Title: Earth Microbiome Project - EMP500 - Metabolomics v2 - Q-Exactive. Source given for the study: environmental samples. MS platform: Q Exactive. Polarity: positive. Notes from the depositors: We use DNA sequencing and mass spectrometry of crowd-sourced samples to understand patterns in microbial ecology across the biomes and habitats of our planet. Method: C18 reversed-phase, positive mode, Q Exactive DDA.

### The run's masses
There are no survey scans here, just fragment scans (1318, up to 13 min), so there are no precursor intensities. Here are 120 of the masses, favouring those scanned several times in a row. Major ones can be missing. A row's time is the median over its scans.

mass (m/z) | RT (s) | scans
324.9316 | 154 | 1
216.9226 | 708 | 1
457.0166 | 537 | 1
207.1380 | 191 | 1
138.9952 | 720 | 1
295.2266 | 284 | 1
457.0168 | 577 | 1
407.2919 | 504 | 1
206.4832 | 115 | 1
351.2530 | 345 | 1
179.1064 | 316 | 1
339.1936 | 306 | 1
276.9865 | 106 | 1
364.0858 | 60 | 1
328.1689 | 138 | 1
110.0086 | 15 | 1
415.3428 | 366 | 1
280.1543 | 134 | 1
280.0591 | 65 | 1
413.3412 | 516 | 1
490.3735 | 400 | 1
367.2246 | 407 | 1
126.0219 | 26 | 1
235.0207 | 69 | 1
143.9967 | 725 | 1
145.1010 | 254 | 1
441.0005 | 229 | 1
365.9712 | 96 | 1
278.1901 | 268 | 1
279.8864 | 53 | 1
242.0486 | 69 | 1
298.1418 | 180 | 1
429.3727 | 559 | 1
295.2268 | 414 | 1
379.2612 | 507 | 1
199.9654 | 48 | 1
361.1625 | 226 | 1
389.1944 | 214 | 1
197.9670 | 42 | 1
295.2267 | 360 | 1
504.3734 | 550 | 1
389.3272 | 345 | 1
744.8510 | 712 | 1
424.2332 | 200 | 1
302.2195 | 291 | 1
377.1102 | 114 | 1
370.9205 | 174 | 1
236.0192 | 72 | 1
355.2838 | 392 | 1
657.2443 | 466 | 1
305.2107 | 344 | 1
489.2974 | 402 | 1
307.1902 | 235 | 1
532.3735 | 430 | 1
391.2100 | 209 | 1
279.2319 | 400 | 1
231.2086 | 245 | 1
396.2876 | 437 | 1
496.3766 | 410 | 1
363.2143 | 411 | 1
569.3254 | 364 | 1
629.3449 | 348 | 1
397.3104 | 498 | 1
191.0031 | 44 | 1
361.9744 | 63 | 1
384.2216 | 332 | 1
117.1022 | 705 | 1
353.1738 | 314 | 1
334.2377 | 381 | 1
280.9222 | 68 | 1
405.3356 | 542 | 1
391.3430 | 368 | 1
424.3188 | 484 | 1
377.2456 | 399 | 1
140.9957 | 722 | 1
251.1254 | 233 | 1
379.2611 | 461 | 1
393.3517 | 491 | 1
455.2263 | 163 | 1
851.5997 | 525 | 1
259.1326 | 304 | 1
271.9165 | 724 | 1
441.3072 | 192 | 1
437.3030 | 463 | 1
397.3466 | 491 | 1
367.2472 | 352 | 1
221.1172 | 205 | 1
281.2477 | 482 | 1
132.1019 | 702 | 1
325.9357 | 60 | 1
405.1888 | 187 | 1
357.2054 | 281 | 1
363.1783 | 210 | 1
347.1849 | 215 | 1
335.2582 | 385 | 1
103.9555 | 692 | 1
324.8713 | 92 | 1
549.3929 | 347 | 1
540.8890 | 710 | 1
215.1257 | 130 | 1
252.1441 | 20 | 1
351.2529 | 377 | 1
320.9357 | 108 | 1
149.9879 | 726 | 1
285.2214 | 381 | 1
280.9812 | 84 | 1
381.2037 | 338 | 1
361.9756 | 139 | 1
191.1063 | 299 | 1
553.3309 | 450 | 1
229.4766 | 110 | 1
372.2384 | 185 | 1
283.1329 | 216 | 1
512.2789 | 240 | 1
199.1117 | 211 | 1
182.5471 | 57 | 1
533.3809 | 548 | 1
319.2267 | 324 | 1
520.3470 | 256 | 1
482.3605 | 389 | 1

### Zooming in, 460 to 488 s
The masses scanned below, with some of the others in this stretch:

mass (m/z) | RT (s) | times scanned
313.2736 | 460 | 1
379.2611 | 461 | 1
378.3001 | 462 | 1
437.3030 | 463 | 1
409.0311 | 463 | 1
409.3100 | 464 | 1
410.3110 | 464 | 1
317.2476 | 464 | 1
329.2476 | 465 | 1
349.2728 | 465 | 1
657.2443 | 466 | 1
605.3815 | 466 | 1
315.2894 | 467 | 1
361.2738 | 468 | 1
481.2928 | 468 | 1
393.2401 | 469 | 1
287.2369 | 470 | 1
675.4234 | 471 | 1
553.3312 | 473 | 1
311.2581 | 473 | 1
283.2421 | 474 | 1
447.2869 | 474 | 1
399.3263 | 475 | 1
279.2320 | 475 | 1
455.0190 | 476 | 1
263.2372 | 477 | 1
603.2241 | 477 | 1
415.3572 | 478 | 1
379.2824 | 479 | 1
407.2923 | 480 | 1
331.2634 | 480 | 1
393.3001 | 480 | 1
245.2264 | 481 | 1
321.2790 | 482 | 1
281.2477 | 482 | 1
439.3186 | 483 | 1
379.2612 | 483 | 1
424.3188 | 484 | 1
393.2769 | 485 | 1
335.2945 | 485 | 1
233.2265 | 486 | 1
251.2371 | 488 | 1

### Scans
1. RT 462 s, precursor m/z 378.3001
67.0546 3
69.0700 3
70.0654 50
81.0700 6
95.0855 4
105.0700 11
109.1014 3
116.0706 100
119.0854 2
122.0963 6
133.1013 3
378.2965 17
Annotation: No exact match. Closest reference: 3-hydroxyhexadecanoyl proline, CCCCCCCCCCCCCC(O)CC(=O)N1CCCC1C(=O)O ([M+H-H2O]+ 352.2846), shifted by +26.0157 (+C2H2). That gives C23H40NO3+. Suggests C2H2 more (two carbons and a double bond). Treat the relationship as a lead only.
Fragment ions:
m/z 67.0546 C5H7+
m/z 69.0700 C5H9+
m/z 70.0654 C4H8N+
m/z 81.0700 C6H9+
m/z 95.0855 C7H11+
m/z 105.0700 C8H9+
m/z 109.1014 C8H13+
m/z 116.0706 C5H10NO2+
m/z 119.0854 C9H11+
m/z 133.1013 C10H13+
m/z 378.2965 C23H40NO3+ (precursor)

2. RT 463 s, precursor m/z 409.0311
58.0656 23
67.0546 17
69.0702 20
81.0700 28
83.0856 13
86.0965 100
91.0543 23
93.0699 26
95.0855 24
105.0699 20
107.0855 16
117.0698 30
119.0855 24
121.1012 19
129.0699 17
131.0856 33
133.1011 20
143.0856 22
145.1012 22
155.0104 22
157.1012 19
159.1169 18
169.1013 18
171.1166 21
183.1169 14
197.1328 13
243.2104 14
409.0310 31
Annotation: Formula candidates: C13H15Cl2N4O7+, score 0.25; C18H19BrClN2O2+, score 0.22. By mass alone: 171.1166 C13H15+, 169.1013 C13H13+, 159.1169 C12H15+, 157.1012 C12H13+, 145.1012 C11H13+, 143.0856 C11H11+, 133.1011 C10H13+, 131.0856 C10H11+, 129.0699 C10H9+, 121.1012 C9H13+, 119.0855 C9H11+, 117.0698 C9H9+, 107.0855 C8H11+, 105.0699 C8H9+, 95.0855 C7H11+, 93.0699 C7H9+, 91.0543 C7H7+, 86.0965 C5H12N+, 83.0856 C6H11+, 81.0700 C6H9+, 69.0702 C5H9+, 67.0546 C5H7+, 58.0656 C3H8N+. Possible markers: 91.0543 (benzyl or tropylium), 86.0965 (leucine or isoleucine immonium).

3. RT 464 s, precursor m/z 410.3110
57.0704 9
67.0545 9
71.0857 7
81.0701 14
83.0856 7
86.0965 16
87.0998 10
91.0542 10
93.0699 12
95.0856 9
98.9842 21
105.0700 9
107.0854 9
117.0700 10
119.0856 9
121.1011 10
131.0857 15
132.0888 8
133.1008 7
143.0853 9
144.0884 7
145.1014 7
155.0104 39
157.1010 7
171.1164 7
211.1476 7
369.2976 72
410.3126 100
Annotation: By mass alone: 171.1164 C13H15+, 157.1010 C12H13+, 145.1014 C11H13+, 143.0853 C11H11+, 133.1008 C10H13+, 131.0857 C10H11+, 121.1011 C9H13+, 119.0856 C9H11+, 117.0700 C9H9+, 107.0854 C8H11+, 105.0700 C8H9+, 95.0856 C7H11+, 93.0699 C7H9+, 91.0542 C7H7+, 86.0965 C5H12N+, 83.0856 C6H11+, 81.0701 C6H9+, 71.0857 C5H11+, 67.0545 C5H7+, 57.0704 C4H9+. Possible markers: 86.0965 (leucine or isoleucine immonium).

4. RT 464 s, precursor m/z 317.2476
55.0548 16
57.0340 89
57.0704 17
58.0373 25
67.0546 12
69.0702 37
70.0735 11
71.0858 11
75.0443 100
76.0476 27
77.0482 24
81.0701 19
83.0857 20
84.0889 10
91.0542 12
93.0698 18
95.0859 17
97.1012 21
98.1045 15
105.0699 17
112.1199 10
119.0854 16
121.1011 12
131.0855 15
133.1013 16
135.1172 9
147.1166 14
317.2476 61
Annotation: The ion is C21H33O2+. (p = 0.98).
Fragment ions:
m/z 55.0548 C4H7+
m/z 57.0340 C3H5O+
m/z 57.0704 C4H9+
m/z 67.0546 C5H7+
m/z 69.0702 C5H9+
m/z 71.0858 C5H11+
m/z 75.0443 C3H7O2+
m/z 81.0701 C6H9+
m/z 83.0857 C6H11+
m/z 91.0542 C7H7+
m/z 93.0698 C7H9+
m/z 95.0859 C7H11+
m/z 97.1012 C7H13+
m/z 105.0699 C8H9+
m/z 119.0854 C9H11+
m/z 121.1011 C9H13+
m/z 131.0855 C10H11+
m/z 133.1013 C10H13+
m/z 135.1172 C10H15+
m/z 147.1166 C11H15+
m/z 317.2476 C21H33O2+ (precursor)

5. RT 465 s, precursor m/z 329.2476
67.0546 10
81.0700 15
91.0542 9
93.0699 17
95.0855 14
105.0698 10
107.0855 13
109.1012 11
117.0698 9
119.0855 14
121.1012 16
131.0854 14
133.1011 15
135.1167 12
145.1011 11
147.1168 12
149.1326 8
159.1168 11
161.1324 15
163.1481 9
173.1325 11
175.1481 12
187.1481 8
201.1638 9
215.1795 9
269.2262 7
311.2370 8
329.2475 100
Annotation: The ion is C22H33O2+. (p = 1.00). Class: Fatty Acyls.
Fragment ions:
m/z 67.0546 C5H7+
m/z 81.0700 C6H9+
m/z 91.0542 C7H7+
m/z 93.0699 C7H9+
m/z 95.0855 C7H11+
m/z 105.0698 C8H9+
m/z 107.0855 C8H11+
m/z 109.1012 C8H13+
m/z 117.0698 C9H9+
m/z 119.0855 C9H11+
m/z 121.1012 C9H13+
m/z 131.0854 C10H11+
m/z 133.1011 C10H13+
m/z 135.1167 C10H15+
m/z 145.1011 C11H13+
m/z 147.1168 C11H15+
m/z 149.1326 C11H17+
m/z 159.1168 C12H15+
m/z 161.1324 C12H17+
m/z 163.1481 C12H19+
m/z 173.1325 C13H17+
m/z 175.1481 C13H19+
m/z 187.1481 C14H19+
m/z 201.1638 C15H21+
m/z 215.1795 C16H23+
m/z 269.2262 C20H29+ (loss of C2H4O2)
m/z 311.2370 C22H31O+ (loss of H2O)
m/z 329.2475 C22H33O2+ (precursor)

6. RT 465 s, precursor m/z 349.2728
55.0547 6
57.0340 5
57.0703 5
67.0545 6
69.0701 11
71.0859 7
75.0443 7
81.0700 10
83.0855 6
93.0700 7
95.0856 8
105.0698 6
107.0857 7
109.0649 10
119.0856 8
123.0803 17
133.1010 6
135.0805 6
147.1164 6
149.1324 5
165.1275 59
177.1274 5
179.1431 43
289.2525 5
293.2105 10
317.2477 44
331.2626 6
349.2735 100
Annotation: The ion is C22H37O3+. (p = 0.99).
Fragment ions:
m/z 55.0547 C4H7+
m/z 57.0340 C3H5O+
m/z 57.0703 C4H9+
m/z 67.0545 C5H7+
m/z 69.0701 C5H9+
m/z 71.0859 C5H11+
m/z 75.0443 C3H7O2+
m/z 81.0700 C6H9+
m/z 83.0855 C6H11+
m/z 93.0700 C7H9+
m/z 95.0856 C7H11+
m/z 105.0698 C8H9+
m/z 107.0857 C8H11+
m/z 109.0649 C7H9O+
m/z 119.0856 C9H11+
m/z 123.0803 C8H11O+
m/z 133.1010 C10H13+
m/z 135.0805 C9H11O+
m/z 147.1164 C11H15+
m/z 149.1324 C11H17+
m/z 165.1275 C11H17O+
m/z 177.1274 C12H17O+
m/z 179.1431 C12H19O+
m/z 289.2525 C20H33O+ (loss of C2H4O2)
m/z 293.2105 C18H29O3+ (loss of C4H8)
m/z 317.2477 C21H33O2+ (loss of CH4O)
m/z 331.2626 C22H35O2+ (loss of H2O)
m/z 349.2735 C22H37O3+ (precursor)

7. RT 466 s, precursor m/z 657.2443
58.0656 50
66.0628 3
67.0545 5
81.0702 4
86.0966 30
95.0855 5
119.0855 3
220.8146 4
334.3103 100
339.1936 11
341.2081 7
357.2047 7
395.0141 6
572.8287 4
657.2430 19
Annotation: By mass alone: 86.0966 C5H12N+, 67.0545 C5H7+, 58.0656 C3H8N+. Possible markers: 86.0966 (leucine or isoleucine immonium).

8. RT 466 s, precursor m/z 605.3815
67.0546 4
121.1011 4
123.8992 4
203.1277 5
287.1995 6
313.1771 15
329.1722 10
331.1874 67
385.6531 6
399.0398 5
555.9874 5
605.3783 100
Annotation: Ion formula probably C36H54NaO6+. Another ion of the same compound would help confirm this. (p = 0.54).
Fragment ions:
m/z 67.0546 C5H7+
m/z 121.1011 C9H13+
m/z 203.1277 C10H19O4+
m/z 287.1995 C19H27O2+
m/z 313.1771 C18H26NaO3+
m/z 329.1722 C18H26NaO4+
m/z 331.1874 C18H28NaO4+
m/z 605.3783 C36H54NaO6+ (precursor)

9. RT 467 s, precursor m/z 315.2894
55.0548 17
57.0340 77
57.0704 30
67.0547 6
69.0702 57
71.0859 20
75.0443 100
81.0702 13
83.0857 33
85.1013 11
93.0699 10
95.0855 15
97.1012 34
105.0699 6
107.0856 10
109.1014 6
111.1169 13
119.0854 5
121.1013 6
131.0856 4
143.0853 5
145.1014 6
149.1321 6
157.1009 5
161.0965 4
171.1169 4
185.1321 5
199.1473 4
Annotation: Probably MG O-16:1, C19H38O3, as [M+H]+. (p = 0.72).
Fragment ions:
m/z 55.0548 C4H7+
m/z 57.0340 C3H5O+
m/z 57.0704 C4H9+
m/z 67.0547 C5H7+
m/z 69.0702 C5H9+
m/z 71.0859 C5H11+
m/z 75.0443 C3H7O2+
m/z 81.0702 C6H9+
m/z 83.0857 C6H11+
m/z 85.1013 C6H13+
m/z 93.0699 C7H9+
m/z 95.0855 C7H11+
m/z 97.1012 C7H13+
m/z 105.0699 C8H9+
m/z 107.0856 C8H11+
m/z 109.1014 C8H13+
m/z 111.1169 C8H15+
m/z 119.0854 C9H11+
m/z 121.1013 C9H13+
m/z 149.1321 C11H17+

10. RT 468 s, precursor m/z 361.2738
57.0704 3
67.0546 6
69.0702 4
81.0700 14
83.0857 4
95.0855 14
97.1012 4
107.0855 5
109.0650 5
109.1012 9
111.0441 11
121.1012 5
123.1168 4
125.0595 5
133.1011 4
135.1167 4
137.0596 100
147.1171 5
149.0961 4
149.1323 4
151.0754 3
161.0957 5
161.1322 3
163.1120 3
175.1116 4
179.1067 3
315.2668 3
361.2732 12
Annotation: The ion is C23H37O3+. (p = 0.99).
Fragment ions:
m/z 67.0546 C5H7+
m/z 69.0702 C5H9+
m/z 81.0700 C6H9+
m/z 95.0855 C7H11+
m/z 107.0855 C8H11+
m/z 109.0650 C7H9O+
m/z 109.1012 C8H13+
m/z 111.0441 C6H7O2+
m/z 121.1012 C9H13+
m/z 125.0595 C7H9O2+
m/z 135.1167 C10H15+
m/z 137.0596 C8H9O2+
m/z 147.1171 C11H15+
m/z 161.0957 C11H13O+
m/z 175.1116 C12H15O+
m/z 361.2732 C23H37O3+ (precursor)

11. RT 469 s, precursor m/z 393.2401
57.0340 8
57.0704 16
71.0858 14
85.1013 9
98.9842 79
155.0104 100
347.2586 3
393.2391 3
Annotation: The ion is C19H38O6P+. (p = 1.00).
Fragment ions:
m/z 57.0340 C3H5O+
m/z 57.0704 C4H9+
m/z 71.0858 C5H11+
m/z 85.1013 C6H13+
m/z 98.9842 H4O4P+
m/z 155.0104 C3H8O5P+
m/z 393.2391 C19H38O6P+ (precursor)

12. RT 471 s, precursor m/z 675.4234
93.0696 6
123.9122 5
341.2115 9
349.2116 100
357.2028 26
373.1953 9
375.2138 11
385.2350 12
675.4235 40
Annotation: Ion formula probably C40H60NaO7+. This scan alone may not settle the call.

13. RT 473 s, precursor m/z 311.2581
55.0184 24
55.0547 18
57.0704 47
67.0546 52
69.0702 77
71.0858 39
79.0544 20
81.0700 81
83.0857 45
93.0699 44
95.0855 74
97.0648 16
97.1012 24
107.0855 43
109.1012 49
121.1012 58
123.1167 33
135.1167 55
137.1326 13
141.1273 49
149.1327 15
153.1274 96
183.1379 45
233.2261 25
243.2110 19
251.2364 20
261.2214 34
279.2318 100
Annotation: The ion is C19H35O3+. (p = 1.00).
Fragment ions:
m/z 55.0184 C3H3O+
m/z 55.0547 C4H7+
m/z 57.0704 C4H9+
m/z 67.0546 C5H7+
m/z 69.0702 C5H9+
m/z 71.0858 C5H11+
m/z 79.0544 C6H7+
m/z 81.0700 C6H9+
m/z 83.0857 C6H11+
m/z 93.0699 C7H9+
m/z 95.0855 C7H11+
m/z 97.0648 C6H9O+
m/z 97.1012 C7H13+
m/z 107.0855 C8H11+
m/z 109.1012 C8H13+
m/z 121.1012 C9H13+
m/z 123.1167 C9H15+
m/z 135.1167 C10H15+
m/z 137.1326 C10H17+
m/z 141.1273 C9H17O+
m/z 149.1327 C11H17+
m/z 153.1274 C10H17O+
m/z 183.1379 C11H19O2+
m/z 233.2261 C17H29+ (loss of C2H6O3)
m/z 243.2110 C18H27+
m/z 251.2364 C17H31O+ (loss of C2H4O2)
m/z 261.2214 C18H29O+
m/z 279.2318 C18H31O2+ (loss of CH4O)

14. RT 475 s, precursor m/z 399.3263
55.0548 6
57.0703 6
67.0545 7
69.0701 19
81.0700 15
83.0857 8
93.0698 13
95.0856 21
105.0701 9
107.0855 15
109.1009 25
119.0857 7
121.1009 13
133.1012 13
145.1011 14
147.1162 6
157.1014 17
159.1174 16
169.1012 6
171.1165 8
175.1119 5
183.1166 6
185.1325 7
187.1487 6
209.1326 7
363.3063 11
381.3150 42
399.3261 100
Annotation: The ion is C27H43O2+. (p = 1.00). Class: Steroids and steroid derivatives.
Ranked candidates for C27H46O4 [M+H-2H2O]+:
CC(CCCC(C)(C)O)C1CCC2C3CC(=O)C4(O)CC(O)CCC4(C)C3CCC12C: 6%
CC(CCCC(C)(C)O)C1CCC2C3CC(=O)C4C(O)C(O)CCC4(C)C3CCC12C: 5%
not listed: 89%
Fragment ions:
m/z 55.0548 C4H7+
m/z 57.0703 C4H9+
m/z 67.0545 C5H7+
m/z 69.0701 C5H9+
m/z 81.0700 C6H9+
m/z 83.0857 C6H11+
m/z 93.0698 C7H9+
m/z 95.0856 C7H11+
m/z 105.0701 C8H9+
m/z 107.0855 C8H11+
m/z 109.1009 C8H13+
m/z 119.0857 C9H11+
m/z 121.1009 C9H13+
m/z 133.1012 C10H13+
m/z 145.1011 C11H13+
m/z 147.1162 C11H15+
m/z 157.1014 C12H13+
m/z 159.1174 C12H15+
m/z 169.1012 C13H13+
m/z 171.1165 C13H15+
m/z 175.1119 C12H15O+
m/z 183.1166 C14H15+
m/z 185.1325 C14H17+
m/z 187.1487 C14H19+
m/z 209.1326 C16H17+
m/z 381.3150 C27H41O+ (loss of H2O)
m/z 399.3261 C27H43O2+ (precursor)

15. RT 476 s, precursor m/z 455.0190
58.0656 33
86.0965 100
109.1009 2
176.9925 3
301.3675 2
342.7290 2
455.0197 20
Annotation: Formula candidates: C12H17N4O9P2S+, score 0.16. By mass alone: 86.0965 C5H12N+, 58.0656 C3H8N+. Possible markers: 86.0965 (leucine or isoleucine immonium).

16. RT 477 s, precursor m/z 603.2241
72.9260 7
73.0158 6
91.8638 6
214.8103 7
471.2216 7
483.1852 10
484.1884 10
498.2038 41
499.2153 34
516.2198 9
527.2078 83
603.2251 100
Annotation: Ion formula probably C35H31N4O6+. (p = 0.57).
Ranked candidates for C35H30N4O6 [M+H]+:
C=CC1=C(C)C2=NC1=CC1=C(C)C3=C(O)C(O)(C(=O)OC)C(=C4N=C(C=c5[nH]c(c(C=C)c5C)=C2)C(C)=C4C=CC(=O)O)C3=N1: 46%
not listed: 54%
Fragment ions:
m/z 499.2153 C34H29NO3+•
m/z 527.2078 C33H27N4O3+ (loss of C2H4O3)
m/z 603.2251 C35H31N4O6+ (precursor)

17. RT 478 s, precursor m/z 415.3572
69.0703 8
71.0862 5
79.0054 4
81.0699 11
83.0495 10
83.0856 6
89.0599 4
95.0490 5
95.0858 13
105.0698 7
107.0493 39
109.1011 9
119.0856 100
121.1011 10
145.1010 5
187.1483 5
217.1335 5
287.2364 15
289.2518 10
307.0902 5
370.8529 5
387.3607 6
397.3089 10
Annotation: Ion formula probably C28H47O2+. (p = 0.76).
Ranked candidates for C28H46O2 [M+H]+:
CC(=CCC1=CC(=O)C(C)=C(C)C1=O)CCCC(C)CCCC(C)CCCC(C)C: 13%
CC(=CCC1=C(C)C(=O)C(C)=CC1=O)CCCC(C)CCCC(C)CCCC(C)C: 4%
CC1CC(C(C)C2CCC3C4CCC5CCCCC5(C)C4CCC23C)OC(=O)C1C: 4%
not listed: 79%
Fragment ions:
m/z 69.0703 C5H9+
m/z 71.0862 C5H11+
m/z 81.0699 C6H9+
m/z 83.0495 C5H7O+
m/z 83.0856 C6H11+
m/z 95.0490 C6H7O+
m/z 95.0858 C7H11+
m/z 105.0698 C8H9+
m/z 107.0493 C7H7O+
m/z 109.1011 C8H13+
m/z 119.0856 C9H11+
m/z 121.1011 C9H13+
m/z 145.1010 C11H13+
m/z 187.1483 C14H19+
m/z 287.2364 C20H31O+
m/z 289.2518 C20H33O+
m/z 387.3607 C27H47O+ (loss of CO)

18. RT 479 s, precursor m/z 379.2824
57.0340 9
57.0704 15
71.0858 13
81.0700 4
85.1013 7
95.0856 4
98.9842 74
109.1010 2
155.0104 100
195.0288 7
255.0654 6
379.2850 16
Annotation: Likely formula C21H40O4 ([M+Na]+, ion C21H40NaO4+). This scan alone may not settle the call. (p = 0.85).
Fragment ions:
m/z 57.0340 C3H5O+
m/z 57.0704 C4H9+
m/z 71.0858 C5H11+
m/z 81.0700 C6H9+
m/z 85.1013 C6H13+
m/z 379.2850 C21H40NaO4+ (precursor)

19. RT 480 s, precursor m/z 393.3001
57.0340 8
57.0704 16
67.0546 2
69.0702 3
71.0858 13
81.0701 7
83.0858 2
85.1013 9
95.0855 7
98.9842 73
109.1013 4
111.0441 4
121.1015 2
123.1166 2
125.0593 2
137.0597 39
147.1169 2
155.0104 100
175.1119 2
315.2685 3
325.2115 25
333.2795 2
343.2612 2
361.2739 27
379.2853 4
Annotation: Ion formula probably C24H41O4+. This scan alone may not settle the call. Much of the strong signal is not assigned to this ion.

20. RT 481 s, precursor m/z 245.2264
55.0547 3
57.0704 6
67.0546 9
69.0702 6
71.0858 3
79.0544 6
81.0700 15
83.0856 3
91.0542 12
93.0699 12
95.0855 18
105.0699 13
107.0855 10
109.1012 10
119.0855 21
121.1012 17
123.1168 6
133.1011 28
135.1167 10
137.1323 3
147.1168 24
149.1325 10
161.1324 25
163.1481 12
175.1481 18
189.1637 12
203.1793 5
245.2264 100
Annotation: The ion is C18H29+. (p = 1.00).
Fragment ions:
m/z 55.0547 C4H7+
m/z 57.0704 C4H9+
m/z 67.0546 C5H7+
m/z 69.0702 C5H9+
m/z 71.0858 C5H11+
m/z 79.0544 C6H7+
m/z 81.0700 C6H9+
m/z 83.0856 C6H11+
m/z 91.0542 C7H7+
m/z 93.0699 C7H9+
m/z 95.0855 C7H11+
m/z 105.0699 C8H9+
m/z 107.0855 C8H11+
m/z 109.1012 C8H13+
m/z 119.0855 C9H11+
m/z 121.1012 C9H13+
m/z 123.1168 C9H15+
m/z 133.1011 C10H13+
m/z 135.1167 C10H15+
m/z 137.1323 C10H17+
m/z 147.1168 C11H15+ (loss of C7H14)
m/z 149.1325 C11H17+ (loss of C7H12)
m/z 161.1324 C12H17+ (loss of C6H12)
m/z 163.1481 C12H19+ (loss of C6H10)
m/z 175.1481 C13H19+ (loss of C5H10)
m/z 189.1637 C14H21+ (loss of C4H8)
m/z 203.1793 C15H23+ (loss of C3H6)
m/z 245.2264 C18H29+ (precursor)

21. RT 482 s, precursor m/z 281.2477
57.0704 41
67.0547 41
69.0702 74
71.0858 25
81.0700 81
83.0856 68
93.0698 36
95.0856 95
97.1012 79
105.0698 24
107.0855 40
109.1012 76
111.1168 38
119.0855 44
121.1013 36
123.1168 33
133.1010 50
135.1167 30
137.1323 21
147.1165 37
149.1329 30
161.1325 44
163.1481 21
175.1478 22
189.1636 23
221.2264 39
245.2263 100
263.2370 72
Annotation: The ion is C18H33O2+. (p = 1.00).
Fragment ions:
m/z 57.0704 C4H9+
m/z 67.0547 C5H7+
m/z 69.0702 C5H9+
m/z 71.0858 C5H11+
m/z 81.0700 C6H9+
m/z 83.0856 C6H11+
m/z 93.0698 C7H9+
m/z 95.0856 C7H11+
m/z 97.1012 C7H13+
m/z 105.0698 C8H9+
m/z 107.0855 C8H11+
m/z 109.1012 C8H13+
m/z 111.1168 C8H15+
m/z 119.0855 C9H11+
m/z 121.1013 C9H13+
m/z 123.1168 C9H15+
m/z 133.1010 C10H13+
m/z 135.1167 C10H15+
m/z 137.1323 C10H17+
m/z 147.1165 C11H15+
m/z 149.1329 C11H17+
m/z 163.1481 C12H19+
m/z 221.2264 C16H29+ (loss of C2H4O2)
m/z 245.2263 C18H29+ (loss of 2 H2O)
m/z 263.2370 C18H31O+ (loss of H2O)

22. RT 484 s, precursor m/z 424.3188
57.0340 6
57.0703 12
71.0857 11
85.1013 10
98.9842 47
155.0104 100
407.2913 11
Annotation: Ion formula probably C21H47NO5P+. (p = 0.76).
Fragment ions:
m/z 57.0340 C3H5O+
m/z 57.0703 C4H9+
m/z 71.0857 C5H11+
m/z 85.1013 C6H13+
m/z 98.9842 H4O4P+
m/z 155.0104 C3H8O5P+
m/z 407.2913 C21H44O5P+ (loss of NH3)

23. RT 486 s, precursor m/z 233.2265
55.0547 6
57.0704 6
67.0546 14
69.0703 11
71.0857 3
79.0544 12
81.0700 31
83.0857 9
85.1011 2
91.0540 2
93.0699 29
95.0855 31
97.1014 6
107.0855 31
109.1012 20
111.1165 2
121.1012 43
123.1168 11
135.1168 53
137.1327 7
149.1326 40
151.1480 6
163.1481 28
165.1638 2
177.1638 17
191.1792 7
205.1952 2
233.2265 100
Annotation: The ion is C17H29+. (p = 1.00).
Fragment ions:
m/z 55.0547 C4H7+
m/z 57.0704 C4H9+
m/z 67.0546 C5H7+
m/z 69.0703 C5H9+
m/z 71.0857 C5H11+
m/z 79.0544 C6H7+
m/z 81.0700 C6H9+
m/z 83.0857 C6H11+
m/z 91.0540 C7H7+
m/z 93.0699 C7H9+
m/z 95.0855 C7H11+
m/z 97.1014 C7H13+
m/z 107.0855 C8H11+
m/z 109.1012 C8H13+
m/z 121.1012 C9H13+
m/z 123.1168 C9H15+
m/z 135.1168 C10H15+ (loss of C7H14)
m/z 137.1327 C10H17+ (loss of C7H12)
m/z 149.1326 C11H17+ (loss of C6H12)
m/z 151.1480 C11H19+ (loss of C6H10)
m/z 163.1481 C12H19+ (loss of C5H10)
m/z 177.1638 C13H21+ (loss of C4H8)
m/z 191.1792 C14H23+ (loss of C3H6)
m/z 233.2265 C17H29+ (precursor)

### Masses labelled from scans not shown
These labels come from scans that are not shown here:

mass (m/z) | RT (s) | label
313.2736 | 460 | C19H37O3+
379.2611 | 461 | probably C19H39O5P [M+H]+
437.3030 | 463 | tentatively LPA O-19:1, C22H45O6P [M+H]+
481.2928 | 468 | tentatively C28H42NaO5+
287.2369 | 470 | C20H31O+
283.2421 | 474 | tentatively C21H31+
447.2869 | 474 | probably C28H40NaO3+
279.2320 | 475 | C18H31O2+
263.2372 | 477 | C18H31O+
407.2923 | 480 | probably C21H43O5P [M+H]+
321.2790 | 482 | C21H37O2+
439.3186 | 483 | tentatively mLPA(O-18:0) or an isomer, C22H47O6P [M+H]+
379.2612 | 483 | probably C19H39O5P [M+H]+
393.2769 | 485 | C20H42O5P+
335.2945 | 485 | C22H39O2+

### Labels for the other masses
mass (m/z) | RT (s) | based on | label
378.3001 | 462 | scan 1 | C23H40NO3+
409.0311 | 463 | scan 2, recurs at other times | unknown (perhaps background, or a peak's tail)
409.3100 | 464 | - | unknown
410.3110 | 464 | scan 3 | unknown
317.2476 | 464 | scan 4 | C21H33O2+
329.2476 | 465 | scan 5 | C22H33O2+
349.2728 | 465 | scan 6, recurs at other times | C22H37O3+ (perhaps background, or a peak's tail)
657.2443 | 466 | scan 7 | unknown
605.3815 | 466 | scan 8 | tentatively C36H54NaO6+
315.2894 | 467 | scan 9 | likely MG O-16:1, C19H38O3 [M+H]+
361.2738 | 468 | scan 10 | C23H37O3+
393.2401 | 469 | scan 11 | C19H38O6P+
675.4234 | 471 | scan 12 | tentatively C40H60NaO7+
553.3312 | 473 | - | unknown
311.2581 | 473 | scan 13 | C19H35O3+
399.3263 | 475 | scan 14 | C27H43O2+
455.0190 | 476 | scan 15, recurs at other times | unknown (perhaps background, or a peak's tail)
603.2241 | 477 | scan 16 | tentatively C35H31N4O6+
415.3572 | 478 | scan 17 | tentatively C28H47O2+
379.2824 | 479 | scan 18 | probably C21H40O4 [M+Na]+
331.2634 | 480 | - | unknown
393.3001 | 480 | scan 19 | tentatively C24H41O4+ (the spectrum may be mixed)
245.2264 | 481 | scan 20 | C18H29+
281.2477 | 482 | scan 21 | C18H33O2+
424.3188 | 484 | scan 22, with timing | probably [M+NH4]+ of the molecule that gives 407.2923 (C21H43O5P)
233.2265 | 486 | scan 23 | C17H29+
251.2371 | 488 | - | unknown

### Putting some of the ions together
- At 480 s, 2 masses probably come from one molecule, C21H43O5P: 407.2923 [M+H]+ and 424.3188 [M+NH4]+.